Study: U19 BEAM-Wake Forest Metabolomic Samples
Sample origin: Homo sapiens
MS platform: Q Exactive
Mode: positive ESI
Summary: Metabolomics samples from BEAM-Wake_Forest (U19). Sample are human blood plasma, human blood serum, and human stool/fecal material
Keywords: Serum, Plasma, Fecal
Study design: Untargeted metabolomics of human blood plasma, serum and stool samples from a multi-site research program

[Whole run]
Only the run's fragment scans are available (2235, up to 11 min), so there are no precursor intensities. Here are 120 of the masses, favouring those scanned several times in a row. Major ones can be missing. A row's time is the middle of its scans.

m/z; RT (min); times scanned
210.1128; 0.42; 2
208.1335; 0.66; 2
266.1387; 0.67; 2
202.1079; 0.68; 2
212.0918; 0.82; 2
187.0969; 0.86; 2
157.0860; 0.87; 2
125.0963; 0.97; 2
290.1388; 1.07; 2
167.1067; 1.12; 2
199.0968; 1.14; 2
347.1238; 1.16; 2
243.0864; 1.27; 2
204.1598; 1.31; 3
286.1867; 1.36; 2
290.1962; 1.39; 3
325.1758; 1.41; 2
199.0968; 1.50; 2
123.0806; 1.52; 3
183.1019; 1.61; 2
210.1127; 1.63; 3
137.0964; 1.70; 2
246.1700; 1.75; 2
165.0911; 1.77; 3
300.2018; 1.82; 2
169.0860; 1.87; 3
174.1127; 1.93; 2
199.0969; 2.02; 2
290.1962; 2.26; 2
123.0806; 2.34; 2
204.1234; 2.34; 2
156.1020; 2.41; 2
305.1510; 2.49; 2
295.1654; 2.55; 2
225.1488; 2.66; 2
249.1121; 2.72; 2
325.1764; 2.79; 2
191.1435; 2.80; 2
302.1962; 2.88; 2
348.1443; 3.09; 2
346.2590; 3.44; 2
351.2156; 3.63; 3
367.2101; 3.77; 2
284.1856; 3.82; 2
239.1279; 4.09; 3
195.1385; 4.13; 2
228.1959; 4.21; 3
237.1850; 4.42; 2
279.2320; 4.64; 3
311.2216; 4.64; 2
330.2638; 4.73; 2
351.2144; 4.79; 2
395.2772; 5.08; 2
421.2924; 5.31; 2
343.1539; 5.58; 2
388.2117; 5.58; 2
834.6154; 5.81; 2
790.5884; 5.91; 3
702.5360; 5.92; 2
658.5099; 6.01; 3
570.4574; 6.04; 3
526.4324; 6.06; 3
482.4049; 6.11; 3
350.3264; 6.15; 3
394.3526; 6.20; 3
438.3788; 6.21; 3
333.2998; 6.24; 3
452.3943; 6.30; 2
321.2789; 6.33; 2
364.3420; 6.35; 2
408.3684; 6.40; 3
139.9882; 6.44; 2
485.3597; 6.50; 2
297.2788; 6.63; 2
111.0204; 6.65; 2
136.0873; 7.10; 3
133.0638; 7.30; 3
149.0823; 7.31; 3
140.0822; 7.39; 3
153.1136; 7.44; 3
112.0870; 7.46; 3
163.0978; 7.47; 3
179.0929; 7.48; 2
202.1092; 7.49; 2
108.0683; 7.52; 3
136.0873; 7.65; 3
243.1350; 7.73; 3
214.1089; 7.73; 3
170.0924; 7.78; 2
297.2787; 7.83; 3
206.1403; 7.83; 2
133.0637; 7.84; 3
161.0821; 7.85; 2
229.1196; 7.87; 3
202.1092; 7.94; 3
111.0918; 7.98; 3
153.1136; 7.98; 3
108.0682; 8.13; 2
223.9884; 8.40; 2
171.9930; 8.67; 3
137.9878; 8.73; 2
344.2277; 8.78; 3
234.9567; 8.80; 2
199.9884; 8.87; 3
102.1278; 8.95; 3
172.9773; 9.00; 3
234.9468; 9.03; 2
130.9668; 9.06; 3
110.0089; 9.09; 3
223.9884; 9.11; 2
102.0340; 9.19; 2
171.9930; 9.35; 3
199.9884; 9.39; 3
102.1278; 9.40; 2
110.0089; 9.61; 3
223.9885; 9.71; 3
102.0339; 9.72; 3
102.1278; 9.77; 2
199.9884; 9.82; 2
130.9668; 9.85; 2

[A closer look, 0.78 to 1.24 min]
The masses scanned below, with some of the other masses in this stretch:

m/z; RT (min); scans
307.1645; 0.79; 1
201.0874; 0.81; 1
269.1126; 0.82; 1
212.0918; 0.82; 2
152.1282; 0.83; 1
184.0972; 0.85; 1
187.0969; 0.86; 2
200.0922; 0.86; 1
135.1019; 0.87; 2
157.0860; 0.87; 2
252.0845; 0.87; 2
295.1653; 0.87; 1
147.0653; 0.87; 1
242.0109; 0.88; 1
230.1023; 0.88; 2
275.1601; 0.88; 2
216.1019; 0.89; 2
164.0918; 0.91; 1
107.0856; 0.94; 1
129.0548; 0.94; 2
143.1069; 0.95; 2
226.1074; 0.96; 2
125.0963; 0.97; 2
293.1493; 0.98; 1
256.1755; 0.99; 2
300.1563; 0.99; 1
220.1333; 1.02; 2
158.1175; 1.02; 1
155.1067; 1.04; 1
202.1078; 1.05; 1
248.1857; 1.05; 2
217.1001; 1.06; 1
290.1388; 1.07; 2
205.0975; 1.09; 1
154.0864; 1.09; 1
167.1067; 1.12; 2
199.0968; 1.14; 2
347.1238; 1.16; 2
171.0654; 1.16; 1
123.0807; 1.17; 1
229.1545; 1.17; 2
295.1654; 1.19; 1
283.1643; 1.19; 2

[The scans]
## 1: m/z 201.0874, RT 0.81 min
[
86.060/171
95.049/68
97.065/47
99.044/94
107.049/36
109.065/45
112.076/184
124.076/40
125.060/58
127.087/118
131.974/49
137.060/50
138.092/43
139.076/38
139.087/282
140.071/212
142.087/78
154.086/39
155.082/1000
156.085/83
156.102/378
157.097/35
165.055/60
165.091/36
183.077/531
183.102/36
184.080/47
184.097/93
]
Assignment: Likely formula C8H12N2O4 ([M+H]+, ion C8H13N2O4+).
Peak assignments: 183.077 C8H11N2O3+; 155.082 C7H11N2O2+; 142.087 C7H12NO2+; 140.071 C7H10NO2+; 139.087 C7H11N2O+; 127.087 C6H11N2O+; 125.060 C7H9O2+; 124.076 C7H10NO+; 112.076 C6H10NO+; 109.065 C7H9O+; 99.044 C5H7O2+; 97.065 C6H9O+; 95.049 C6H7O+; 86.060 C4H8NO+

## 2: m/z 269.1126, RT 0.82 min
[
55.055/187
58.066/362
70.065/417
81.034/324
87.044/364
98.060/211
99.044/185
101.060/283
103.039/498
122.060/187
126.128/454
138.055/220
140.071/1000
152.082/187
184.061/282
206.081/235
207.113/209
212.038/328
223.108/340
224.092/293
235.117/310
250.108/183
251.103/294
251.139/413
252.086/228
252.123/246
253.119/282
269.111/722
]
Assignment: Tentative composition C12H17N2O5+.
Peak assignments: 269.111 precursor; 252.086 C12H14NO5+; 251.103 C12H15N2O4+; 224.092 C11H14NO4+; 223.108 C11H15N2O3+; 207.113 C11H15N2O2+; 206.081 C11H12NO3+; 184.061 C8H10NO4+; 140.071 C7H10NO2+; 138.055 C7H8NO2+; 122.060 C7H8NO+; 103.039 C4H7O3+; 101.060 C5H9O2+; 99.044 C5H7O2+; 98.060 C5H8NO+; 87.044 C4H7O2+; 81.034 C5H5O+; 70.065 C4H8N+; 58.066 C3H8N+; 55.055 C4H7+

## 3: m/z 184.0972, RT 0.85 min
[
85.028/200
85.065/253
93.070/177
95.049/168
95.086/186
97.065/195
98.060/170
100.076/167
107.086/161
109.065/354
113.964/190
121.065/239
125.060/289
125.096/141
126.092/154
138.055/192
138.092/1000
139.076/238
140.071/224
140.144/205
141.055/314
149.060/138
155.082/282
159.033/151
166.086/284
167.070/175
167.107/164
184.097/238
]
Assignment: Ion formula C9H14NO3+; adduct and structure open.
Peak assignments: 184.097 precursor; 167.070 C9H11O3+; 166.086 C9H12NO2+; 149.060 C9H9O2+; 141.055 C7H9O3+; 140.071 C7H10NO2+; 139.076 C8H11O2+; 138.092 C8H12NO+; 138.055 C7H8NO2+; 126.092 C7H12NO+; 125.096 C8H13O+; 125.060 C7H9O2+; 121.065 C8H9O+; 109.065 C7H9O+; 107.086 C8H11+; 100.076 C5H10NO+; 98.060 C5H8NO+; 97.065 C6H9O+; 95.086 C7H11+; 95.049 C6H7O+; 93.070 C7H9+; 85.065 C5H9O+; 85.028 C4H5O2+

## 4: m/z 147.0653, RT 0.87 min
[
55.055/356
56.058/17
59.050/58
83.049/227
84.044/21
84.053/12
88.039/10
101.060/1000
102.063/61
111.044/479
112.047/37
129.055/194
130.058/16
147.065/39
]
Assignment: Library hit: adipic acid; C6H10O4; [M+H]+; C(CCCC(=O)O)C(=O)O.
Peak assignments: 147.065 precursor; 129.055 C6H9O3+; 111.044 C6H7O2+; 101.060 C5H9O2+; 83.049 C5H7O+; 59.050 C3H7O+; 55.055 C4H7+

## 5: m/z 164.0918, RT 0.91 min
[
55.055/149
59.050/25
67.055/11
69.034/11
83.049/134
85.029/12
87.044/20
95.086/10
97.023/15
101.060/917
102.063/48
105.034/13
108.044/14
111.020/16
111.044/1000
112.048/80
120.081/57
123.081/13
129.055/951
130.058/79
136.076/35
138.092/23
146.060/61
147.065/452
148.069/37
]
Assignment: Comes out with scan 4, and together they fit one molecule, C6H10O4, as [M+H]+ there and [M+NH4]+ here. The ion is then C6H14NO4+.
Peak assignments: 147.065 C6H11O4+; 129.055 C6H9O3+; 111.044 C6H7O2+; 101.060 C5H9O2+; 83.049 C5H7O+; 55.055 C4H7+

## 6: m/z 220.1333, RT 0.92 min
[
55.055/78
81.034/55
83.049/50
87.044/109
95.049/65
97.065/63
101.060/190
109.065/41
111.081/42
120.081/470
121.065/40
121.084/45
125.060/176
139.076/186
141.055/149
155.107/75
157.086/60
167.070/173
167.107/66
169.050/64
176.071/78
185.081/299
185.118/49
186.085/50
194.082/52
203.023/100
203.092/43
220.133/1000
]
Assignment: Ion formula C13H18NO2+; adduct and structure open.
Peak assignments: 220.133 precursor; 176.071 C10H10NO2+; 167.107 C10H15O2+; 155.107 C9H15O2+; 139.076 C8H11O2+; 125.060 C7H9O2+; 121.065 C8H9O+; 120.081 C8H10N+; 111.081 C7H11O+; 109.065 C7H9O+; 101.060 C5H9O2+; 97.065 C6H9O+; 95.049 C6H7O+; 87.044 C4H7O2+; 83.049 C5H7O+; 81.034 C5H5O+; 55.055 C4H7+

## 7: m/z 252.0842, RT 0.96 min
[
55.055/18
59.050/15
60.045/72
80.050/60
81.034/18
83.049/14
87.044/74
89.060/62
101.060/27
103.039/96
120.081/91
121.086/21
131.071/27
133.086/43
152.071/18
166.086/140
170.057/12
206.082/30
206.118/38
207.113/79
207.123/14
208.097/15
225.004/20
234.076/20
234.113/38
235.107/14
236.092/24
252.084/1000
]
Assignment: Ion formula C10H15NNaO5+; adduct and structure open. This ion alone may not settle the call.
Peak assignments: 252.084 precursor; 166.086 C9H12NO2+; 152.071 C8H10NO2+; 133.086 C6H13O3+; 131.071 C6H11O3+; 120.081 C8H10N+; 103.039 C4H7O3+; 101.060 C5H9O2+; 89.060 C4H9O2+; 87.044 C4H7O2+; 83.049 C5H7O+; 81.034 C5H5O+; 80.050 C5H6N+; 60.045 C2H6NO+; 59.050 C3H7O+; 55.055 C4H7+

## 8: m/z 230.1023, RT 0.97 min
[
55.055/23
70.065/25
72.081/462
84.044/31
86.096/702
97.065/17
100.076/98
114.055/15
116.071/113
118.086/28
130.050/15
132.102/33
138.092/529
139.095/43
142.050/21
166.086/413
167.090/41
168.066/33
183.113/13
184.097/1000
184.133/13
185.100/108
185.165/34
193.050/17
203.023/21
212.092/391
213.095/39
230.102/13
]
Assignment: Ion formula C10H16NO5+; adduct and structure open.
Peak assignments: 230.102 precursor; 212.092 C10H14NO4+; 184.097 C9H14NO3+; 166.086 C9H12NO2+; 138.092 C8H12NO+; 116.071 C5H10NO2+; 100.076 C5H10NO+; 86.096 C5H12N+; 72.081 C4H10N+

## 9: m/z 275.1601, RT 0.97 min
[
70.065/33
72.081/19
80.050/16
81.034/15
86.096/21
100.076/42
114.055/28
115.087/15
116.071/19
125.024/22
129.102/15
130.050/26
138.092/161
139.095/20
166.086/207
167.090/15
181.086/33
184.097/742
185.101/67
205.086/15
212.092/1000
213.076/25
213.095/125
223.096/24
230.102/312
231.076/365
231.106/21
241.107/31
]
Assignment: Tentative composition C12H23N2O5+.
Peak assignments: 230.102 C10H16NO5+; 212.092 C10H14NO4+; 184.097 C9H14NO3+; 166.086 C9H12NO2+; 138.092 C8H12NO+; 100.076 C5H10NO+

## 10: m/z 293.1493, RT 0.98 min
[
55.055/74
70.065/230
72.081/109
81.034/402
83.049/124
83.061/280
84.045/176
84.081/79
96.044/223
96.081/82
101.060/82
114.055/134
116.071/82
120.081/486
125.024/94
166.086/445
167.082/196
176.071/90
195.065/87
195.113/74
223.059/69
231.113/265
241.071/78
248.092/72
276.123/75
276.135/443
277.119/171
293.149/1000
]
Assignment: Tentative composition C15H21N2O4+. This ion alone may not settle the call.
Peak assignments: 293.149 precursor; 277.119 C14H17N2O4+; 276.123 C15H18NO4+; 248.092 C13H14NO4+; 231.113 C13H15N2O2+; 195.113 C10H15N2O2+; 195.065 C10H11O4+; 176.071 C10H10NO2+; 167.082 C8H11N2O2+; 166.086 C9H12NO2+; 125.024 C6H5O3+; 120.081 C8H10N+; 116.071 C5H10NO2+; 114.055 C5H8NO2+; 101.060 C5H9O2+; 96.081 C6H10N+; 96.044 C5H6NO+; 84.081 C5H10N+; 84.045 C4H6NO+; 83.061 C4H7N2+; 83.049 C5H7O+; 81.034 C5H5O+; 72.081 C4H10N+; 70.065 C4H8N+; 55.055 C4H7+

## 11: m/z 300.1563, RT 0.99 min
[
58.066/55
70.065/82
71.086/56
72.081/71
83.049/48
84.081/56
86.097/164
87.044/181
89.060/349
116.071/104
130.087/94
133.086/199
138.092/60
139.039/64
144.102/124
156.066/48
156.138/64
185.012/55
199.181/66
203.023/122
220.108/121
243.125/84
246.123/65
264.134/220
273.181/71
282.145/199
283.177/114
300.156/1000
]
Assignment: Tentative composition C13H22N3O5+. A better scan would help confirm this.
Peak assignments: 300.156 precursor; 282.145 C13H20N3O4+; 264.134 C13H18N3O3+; 246.123 C13H16N3O2+; 220.108 C11H14N3O2+; 156.138 C9H18NO+; 156.066 C7H10NO3+; 144.102 C7H14NO2+; 139.039 C7H7O3+; 138.092 C8H12NO+; 133.086 C6H13O3+; 130.087 C6H12NO2+; 116.071 C5H10NO2+; 89.060 C4H9O2+; 87.044 C4H7O2+; 86.097 C5H12N+; 84.081 C5H10N+; 83.049 C5H7O+; 72.081 C4H10N+; 71.086 C5H11+; 70.065 C4H8N+; 58.066 C3H8N+

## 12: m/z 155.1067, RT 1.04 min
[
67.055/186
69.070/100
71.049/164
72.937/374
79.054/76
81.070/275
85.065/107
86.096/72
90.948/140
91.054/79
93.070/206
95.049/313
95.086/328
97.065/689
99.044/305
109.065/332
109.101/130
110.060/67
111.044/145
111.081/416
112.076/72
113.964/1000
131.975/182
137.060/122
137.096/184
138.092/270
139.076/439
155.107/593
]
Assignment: Likely formula C9H14O2 ([M+H]+, ion C9H15O2+).
Ranked candidates for C9H14O2 [M+H]+: 4-methyloct-3-ene-2,7-dione, CC(=O)C=C(C)CCC(C)=O, p=0.06; 3-methyloct-3-ene-2,7-dione, CC(=O)CCC=C(C)C(C)=O, p=0.06; other, p=0.88
Peak assignments: 155.107 precursor; 139.076 C8H11O2+; 137.096 C9H13O+; 111.081 C7H11O+; 111.044 C6H7O2+; 109.101 C8H13+; 109.065 C7H9O+; 99.044 C5H7O2+; 97.065 C6H9O+; 95.086 C7H11+; 95.049 C6H7O+; 93.070 C7H9+; 91.054 C7H7+; 85.065 C5H9O+; 81.070 C6H9+; 79.054 C6H7+; 71.049 C4H7O+; 69.070 C5H9+; 67.055 C5H7+

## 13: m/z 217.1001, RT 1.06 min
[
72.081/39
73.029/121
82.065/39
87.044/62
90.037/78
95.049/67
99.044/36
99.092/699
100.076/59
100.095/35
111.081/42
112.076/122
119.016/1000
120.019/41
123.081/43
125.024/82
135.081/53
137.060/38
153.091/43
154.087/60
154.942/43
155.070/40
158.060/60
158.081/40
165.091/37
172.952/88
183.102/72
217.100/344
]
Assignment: By mass alone: 154.087 C8H12NO2+, 112.076 C6H10NO+, 100.076 C5H10NO+, 99.092 C5H11N2+, 95.049 C6H7O+, 87.044 C4H7O2+, 73.029 C3H5O2+. Candidate ion formulas, none certain: C9H17N2O2S+, score 0.26.

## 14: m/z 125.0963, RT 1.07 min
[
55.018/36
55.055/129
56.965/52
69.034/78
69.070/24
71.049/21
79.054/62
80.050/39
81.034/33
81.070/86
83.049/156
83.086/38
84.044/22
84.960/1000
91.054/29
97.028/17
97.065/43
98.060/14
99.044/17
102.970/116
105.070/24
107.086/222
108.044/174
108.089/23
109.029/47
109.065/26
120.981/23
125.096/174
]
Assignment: Likely formula C8H12O ([M+H]+, ion C8H13O+). Much of the strong signal is not assigned to this ion.

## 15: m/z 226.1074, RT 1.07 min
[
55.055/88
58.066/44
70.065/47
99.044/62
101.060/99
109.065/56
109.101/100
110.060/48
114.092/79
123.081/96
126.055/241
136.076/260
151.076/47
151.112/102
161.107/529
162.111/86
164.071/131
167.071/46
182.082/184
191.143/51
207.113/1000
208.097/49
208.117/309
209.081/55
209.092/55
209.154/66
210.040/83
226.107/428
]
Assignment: Ion formula C11H16NO4+; adduct and structure open. A better scan would help confirm this. Much of the strong signal is not assigned to this ion.

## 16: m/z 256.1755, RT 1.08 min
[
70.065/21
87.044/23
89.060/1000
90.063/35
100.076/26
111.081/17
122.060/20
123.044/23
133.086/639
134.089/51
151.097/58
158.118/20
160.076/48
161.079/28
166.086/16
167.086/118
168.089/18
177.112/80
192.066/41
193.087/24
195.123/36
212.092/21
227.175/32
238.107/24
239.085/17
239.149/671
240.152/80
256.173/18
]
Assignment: Likely pentaethylene glycol, OCCOCCOCCOCCOCCO (C10H22O6, [M+NH4]+).
Ranked candidates for C10H22O6 [M+NH4]+: pentaethylene glycol, OCCOCCOCCOCCOCCO, p=0.89; other, p=0.11
Peak assignments: 256.173 precursor; 239.149 C10H23O6+; 177.112 C8H17O4+ (*CCOCCOCCOCCO); 151.097 C6H15O4+ (*OCCOCCOCCO); 133.086 C6H13O3+ (*CCOCCOCCO); 89.060 C4H9O2+ (*CCOCCO)

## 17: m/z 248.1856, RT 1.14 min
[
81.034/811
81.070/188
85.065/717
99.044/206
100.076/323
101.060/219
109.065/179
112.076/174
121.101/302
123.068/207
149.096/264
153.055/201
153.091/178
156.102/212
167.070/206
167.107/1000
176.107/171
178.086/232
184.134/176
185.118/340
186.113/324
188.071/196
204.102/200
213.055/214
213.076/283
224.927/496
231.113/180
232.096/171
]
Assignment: Tentative composition C12H26NO4+.
Peak assignments: 186.113 C9H16NO3+; 185.118 C10H17O3+; 184.134 C10H18NO2+; 167.107 C10H15O2+; 153.091 C9H13O2+; 149.096 C10H13O+; 121.101 C9H13+; 109.065 C7H9O+; 101.060 C5H9O2+; 99.044 C5H7O2+; 85.065 C5H9O+; 81.070 C6H9+; 81.034 C5H5O+

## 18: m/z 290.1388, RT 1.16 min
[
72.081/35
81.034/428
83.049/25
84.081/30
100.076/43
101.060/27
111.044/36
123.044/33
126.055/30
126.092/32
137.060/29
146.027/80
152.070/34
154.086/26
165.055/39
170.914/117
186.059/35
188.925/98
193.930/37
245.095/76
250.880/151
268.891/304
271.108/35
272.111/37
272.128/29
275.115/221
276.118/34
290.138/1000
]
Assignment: Likely formula C16H19NO4 ([M+H]+, ion C16H20NO4+).

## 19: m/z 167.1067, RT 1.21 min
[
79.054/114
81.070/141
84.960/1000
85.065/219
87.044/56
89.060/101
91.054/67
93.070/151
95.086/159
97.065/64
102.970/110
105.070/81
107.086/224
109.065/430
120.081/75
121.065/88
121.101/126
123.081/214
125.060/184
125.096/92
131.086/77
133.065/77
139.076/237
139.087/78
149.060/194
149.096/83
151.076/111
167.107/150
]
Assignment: Likely formula C10H14O2 ([M+H]+, ion C10H15O2+).
Peak assignments: 167.107 precursor; 151.076 C9H11O2+; 149.096 C10H13O+; 139.076 C8H11O2+; 133.065 C9H9O+; 131.086 C10H11+; 125.096 C8H13O+; 125.060 C7H9O2+; 123.081 C8H11O+; 121.101 C9H13+; 121.065 C8H9O+; 109.065 C7H9O+; 107.086 C8H11+; 105.070 C8H9+; 97.065 C6H9O+; 95.086 C7H11+; 93.070 C7H9+; 91.054 C7H7+; 87.044 C4H7O2+; 85.065 C5H9O+; 81.070 C6H9+; 79.054 C6H7+

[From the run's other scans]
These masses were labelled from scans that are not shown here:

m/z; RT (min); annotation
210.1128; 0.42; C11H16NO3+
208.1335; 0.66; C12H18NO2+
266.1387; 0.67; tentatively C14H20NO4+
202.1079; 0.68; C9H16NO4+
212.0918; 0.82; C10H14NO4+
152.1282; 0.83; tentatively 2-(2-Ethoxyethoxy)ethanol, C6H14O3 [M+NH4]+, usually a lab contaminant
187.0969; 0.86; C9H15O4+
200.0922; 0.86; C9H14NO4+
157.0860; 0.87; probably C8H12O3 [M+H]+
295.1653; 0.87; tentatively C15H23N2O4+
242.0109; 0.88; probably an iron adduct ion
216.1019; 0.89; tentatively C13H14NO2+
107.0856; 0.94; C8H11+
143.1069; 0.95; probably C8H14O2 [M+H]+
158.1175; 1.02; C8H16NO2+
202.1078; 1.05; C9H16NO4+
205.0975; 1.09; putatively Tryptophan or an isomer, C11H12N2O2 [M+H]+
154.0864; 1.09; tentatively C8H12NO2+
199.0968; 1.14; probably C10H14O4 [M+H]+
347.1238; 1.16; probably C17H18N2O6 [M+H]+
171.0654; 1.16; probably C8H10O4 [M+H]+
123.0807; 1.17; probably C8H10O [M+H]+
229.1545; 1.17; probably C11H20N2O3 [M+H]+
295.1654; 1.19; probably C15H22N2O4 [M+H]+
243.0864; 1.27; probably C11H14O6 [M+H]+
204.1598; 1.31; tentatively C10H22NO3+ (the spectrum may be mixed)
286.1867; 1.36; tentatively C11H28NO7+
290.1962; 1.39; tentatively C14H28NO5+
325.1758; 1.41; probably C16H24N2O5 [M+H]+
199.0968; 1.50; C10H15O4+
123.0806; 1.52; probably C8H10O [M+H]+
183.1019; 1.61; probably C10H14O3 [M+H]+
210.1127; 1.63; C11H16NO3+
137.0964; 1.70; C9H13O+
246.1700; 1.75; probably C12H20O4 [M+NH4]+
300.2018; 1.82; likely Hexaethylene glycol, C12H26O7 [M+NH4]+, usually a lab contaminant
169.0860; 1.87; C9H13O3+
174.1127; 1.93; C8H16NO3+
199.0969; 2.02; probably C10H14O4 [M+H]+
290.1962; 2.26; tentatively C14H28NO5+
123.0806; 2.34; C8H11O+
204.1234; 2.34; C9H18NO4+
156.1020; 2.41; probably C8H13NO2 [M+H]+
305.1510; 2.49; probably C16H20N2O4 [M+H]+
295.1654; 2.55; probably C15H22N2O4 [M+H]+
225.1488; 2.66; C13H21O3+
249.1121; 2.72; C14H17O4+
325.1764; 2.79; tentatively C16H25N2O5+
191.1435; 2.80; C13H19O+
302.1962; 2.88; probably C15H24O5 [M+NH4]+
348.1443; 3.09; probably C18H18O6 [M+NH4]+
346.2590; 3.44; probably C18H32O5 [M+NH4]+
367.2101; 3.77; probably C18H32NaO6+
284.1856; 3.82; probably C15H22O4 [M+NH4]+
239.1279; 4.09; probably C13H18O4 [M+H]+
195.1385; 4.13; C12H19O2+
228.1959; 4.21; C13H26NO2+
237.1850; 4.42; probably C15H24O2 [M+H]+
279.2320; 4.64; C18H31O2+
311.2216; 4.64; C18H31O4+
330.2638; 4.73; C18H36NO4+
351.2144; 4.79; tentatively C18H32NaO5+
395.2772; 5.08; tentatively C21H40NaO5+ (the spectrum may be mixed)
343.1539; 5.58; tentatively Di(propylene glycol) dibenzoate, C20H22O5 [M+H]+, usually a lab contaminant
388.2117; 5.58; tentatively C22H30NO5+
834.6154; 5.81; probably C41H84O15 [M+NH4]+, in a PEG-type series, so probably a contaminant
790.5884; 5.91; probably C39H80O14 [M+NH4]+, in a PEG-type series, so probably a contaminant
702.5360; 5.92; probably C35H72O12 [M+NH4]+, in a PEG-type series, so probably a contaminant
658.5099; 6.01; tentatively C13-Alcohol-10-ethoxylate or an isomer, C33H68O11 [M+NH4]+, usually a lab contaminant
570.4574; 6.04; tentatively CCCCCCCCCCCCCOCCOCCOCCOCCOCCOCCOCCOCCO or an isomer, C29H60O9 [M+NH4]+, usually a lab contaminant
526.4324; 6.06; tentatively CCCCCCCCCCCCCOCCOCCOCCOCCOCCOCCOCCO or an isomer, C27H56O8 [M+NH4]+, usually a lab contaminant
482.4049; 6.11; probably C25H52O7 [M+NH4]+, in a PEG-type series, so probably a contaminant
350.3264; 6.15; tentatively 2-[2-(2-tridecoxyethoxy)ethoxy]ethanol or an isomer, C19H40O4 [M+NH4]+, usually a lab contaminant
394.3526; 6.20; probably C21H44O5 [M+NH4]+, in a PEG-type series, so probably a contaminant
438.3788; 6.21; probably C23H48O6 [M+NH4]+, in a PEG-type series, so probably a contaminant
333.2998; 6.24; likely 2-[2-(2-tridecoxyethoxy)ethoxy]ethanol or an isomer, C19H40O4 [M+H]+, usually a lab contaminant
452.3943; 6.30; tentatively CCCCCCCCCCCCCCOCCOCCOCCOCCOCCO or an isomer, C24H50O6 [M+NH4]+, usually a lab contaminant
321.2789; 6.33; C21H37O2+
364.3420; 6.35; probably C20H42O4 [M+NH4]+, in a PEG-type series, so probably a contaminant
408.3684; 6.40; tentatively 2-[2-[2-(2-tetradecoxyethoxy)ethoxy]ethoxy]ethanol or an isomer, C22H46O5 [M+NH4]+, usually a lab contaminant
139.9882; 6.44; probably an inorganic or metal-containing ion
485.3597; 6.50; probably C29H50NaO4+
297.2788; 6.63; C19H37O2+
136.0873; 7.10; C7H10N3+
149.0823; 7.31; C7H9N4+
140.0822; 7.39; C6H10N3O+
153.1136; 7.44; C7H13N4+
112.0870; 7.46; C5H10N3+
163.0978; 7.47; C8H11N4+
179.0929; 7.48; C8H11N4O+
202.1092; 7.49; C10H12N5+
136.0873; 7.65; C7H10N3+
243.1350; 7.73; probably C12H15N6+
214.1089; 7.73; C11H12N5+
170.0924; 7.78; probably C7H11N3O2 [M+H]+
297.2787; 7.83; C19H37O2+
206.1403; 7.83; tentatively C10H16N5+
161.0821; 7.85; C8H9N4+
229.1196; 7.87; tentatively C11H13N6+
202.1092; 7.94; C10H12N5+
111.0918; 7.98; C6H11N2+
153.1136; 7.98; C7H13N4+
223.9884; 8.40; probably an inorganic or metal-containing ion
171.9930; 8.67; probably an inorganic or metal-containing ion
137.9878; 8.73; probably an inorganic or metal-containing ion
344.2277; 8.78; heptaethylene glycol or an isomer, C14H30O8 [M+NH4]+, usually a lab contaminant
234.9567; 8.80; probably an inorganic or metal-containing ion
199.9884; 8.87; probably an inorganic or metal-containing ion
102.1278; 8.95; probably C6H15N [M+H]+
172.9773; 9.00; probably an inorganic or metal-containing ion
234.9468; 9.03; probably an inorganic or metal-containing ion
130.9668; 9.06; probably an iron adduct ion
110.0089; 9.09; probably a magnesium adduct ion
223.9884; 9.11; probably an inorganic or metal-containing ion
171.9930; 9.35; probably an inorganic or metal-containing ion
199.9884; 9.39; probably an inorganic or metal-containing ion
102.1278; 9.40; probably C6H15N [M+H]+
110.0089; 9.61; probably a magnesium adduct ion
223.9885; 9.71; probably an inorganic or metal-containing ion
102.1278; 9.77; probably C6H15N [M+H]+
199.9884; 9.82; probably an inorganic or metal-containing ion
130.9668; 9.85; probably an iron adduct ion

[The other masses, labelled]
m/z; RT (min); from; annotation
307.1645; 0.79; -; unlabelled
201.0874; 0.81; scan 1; probably C8H12N2O4 [M+H]+
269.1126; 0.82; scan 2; tentatively C12H17N2O5+
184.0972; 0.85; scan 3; C9H14NO3+
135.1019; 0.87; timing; probably [M+H]+ of the molecule that gives 152.1282 (tentatively 2-(2-Ethoxyethoxy)ethanol), usually a lab contaminant
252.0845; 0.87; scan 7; probably C10H15NNaO5+
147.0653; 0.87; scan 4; putatively adipic acid, C6H10O4 [M+H]+
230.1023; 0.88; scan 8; C10H16NO5+
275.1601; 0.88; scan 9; tentatively C12H23N2O5+
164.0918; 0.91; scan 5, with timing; probably [M+NH4]+ of the molecule that gives 147.0653 (putatively adipic acid)
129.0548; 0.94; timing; probably [M+H-H2O]+ of the molecule that gives 147.0653 (putatively adipic acid)
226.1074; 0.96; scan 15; probably C11H16NO4+ (the spectrum may be mixed)
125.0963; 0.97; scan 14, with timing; probably [M+H-H2O]+ of the molecule that gives 143.1069 (C8H14O2)
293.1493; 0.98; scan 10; tentatively C15H21N2O4+
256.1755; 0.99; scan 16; likely pentaethylene glycol, C10H22O6 [M+NH4]+, usually a lab contaminant
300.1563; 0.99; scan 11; tentatively C13H22N3O5+
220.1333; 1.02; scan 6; C13H18NO2+
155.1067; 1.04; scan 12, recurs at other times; probably C9H14O2 [M+H]+ (perhaps background, or a peak's tail)
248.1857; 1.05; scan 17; tentatively C12H26NO4+
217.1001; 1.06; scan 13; unlabelled
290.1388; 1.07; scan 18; probably C16H19NO4 [M+H]+
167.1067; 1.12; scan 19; probably C10H14O2 [M+H]+
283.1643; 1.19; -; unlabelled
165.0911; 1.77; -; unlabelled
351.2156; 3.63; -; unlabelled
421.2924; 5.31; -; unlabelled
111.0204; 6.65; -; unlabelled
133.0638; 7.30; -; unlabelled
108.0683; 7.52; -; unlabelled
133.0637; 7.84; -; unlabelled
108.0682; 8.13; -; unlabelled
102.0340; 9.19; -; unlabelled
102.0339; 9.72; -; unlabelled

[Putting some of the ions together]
- At 0.83 min, 2 masses probably come from one molecule, tentatively 2-(2-Ethoxyethoxy)ethanol (C6H14O3), usually a lab contaminant: 152.1282 [M+NH4]+ and 135.1019 [M+H]+.
- At 0.87 min, 3 masses probably come from one molecule, putatively adipic acid (C6H10O4): 147.0653 [M+H]+, 164.0918 [M+NH4]+ and 129.0548 [M+H-H2O]+.
- At 0.95 min, 2 masses probably come from one molecule, C8H14O2: 143.1069 [M+H]+ and 125.0963 [M+H-H2O]+.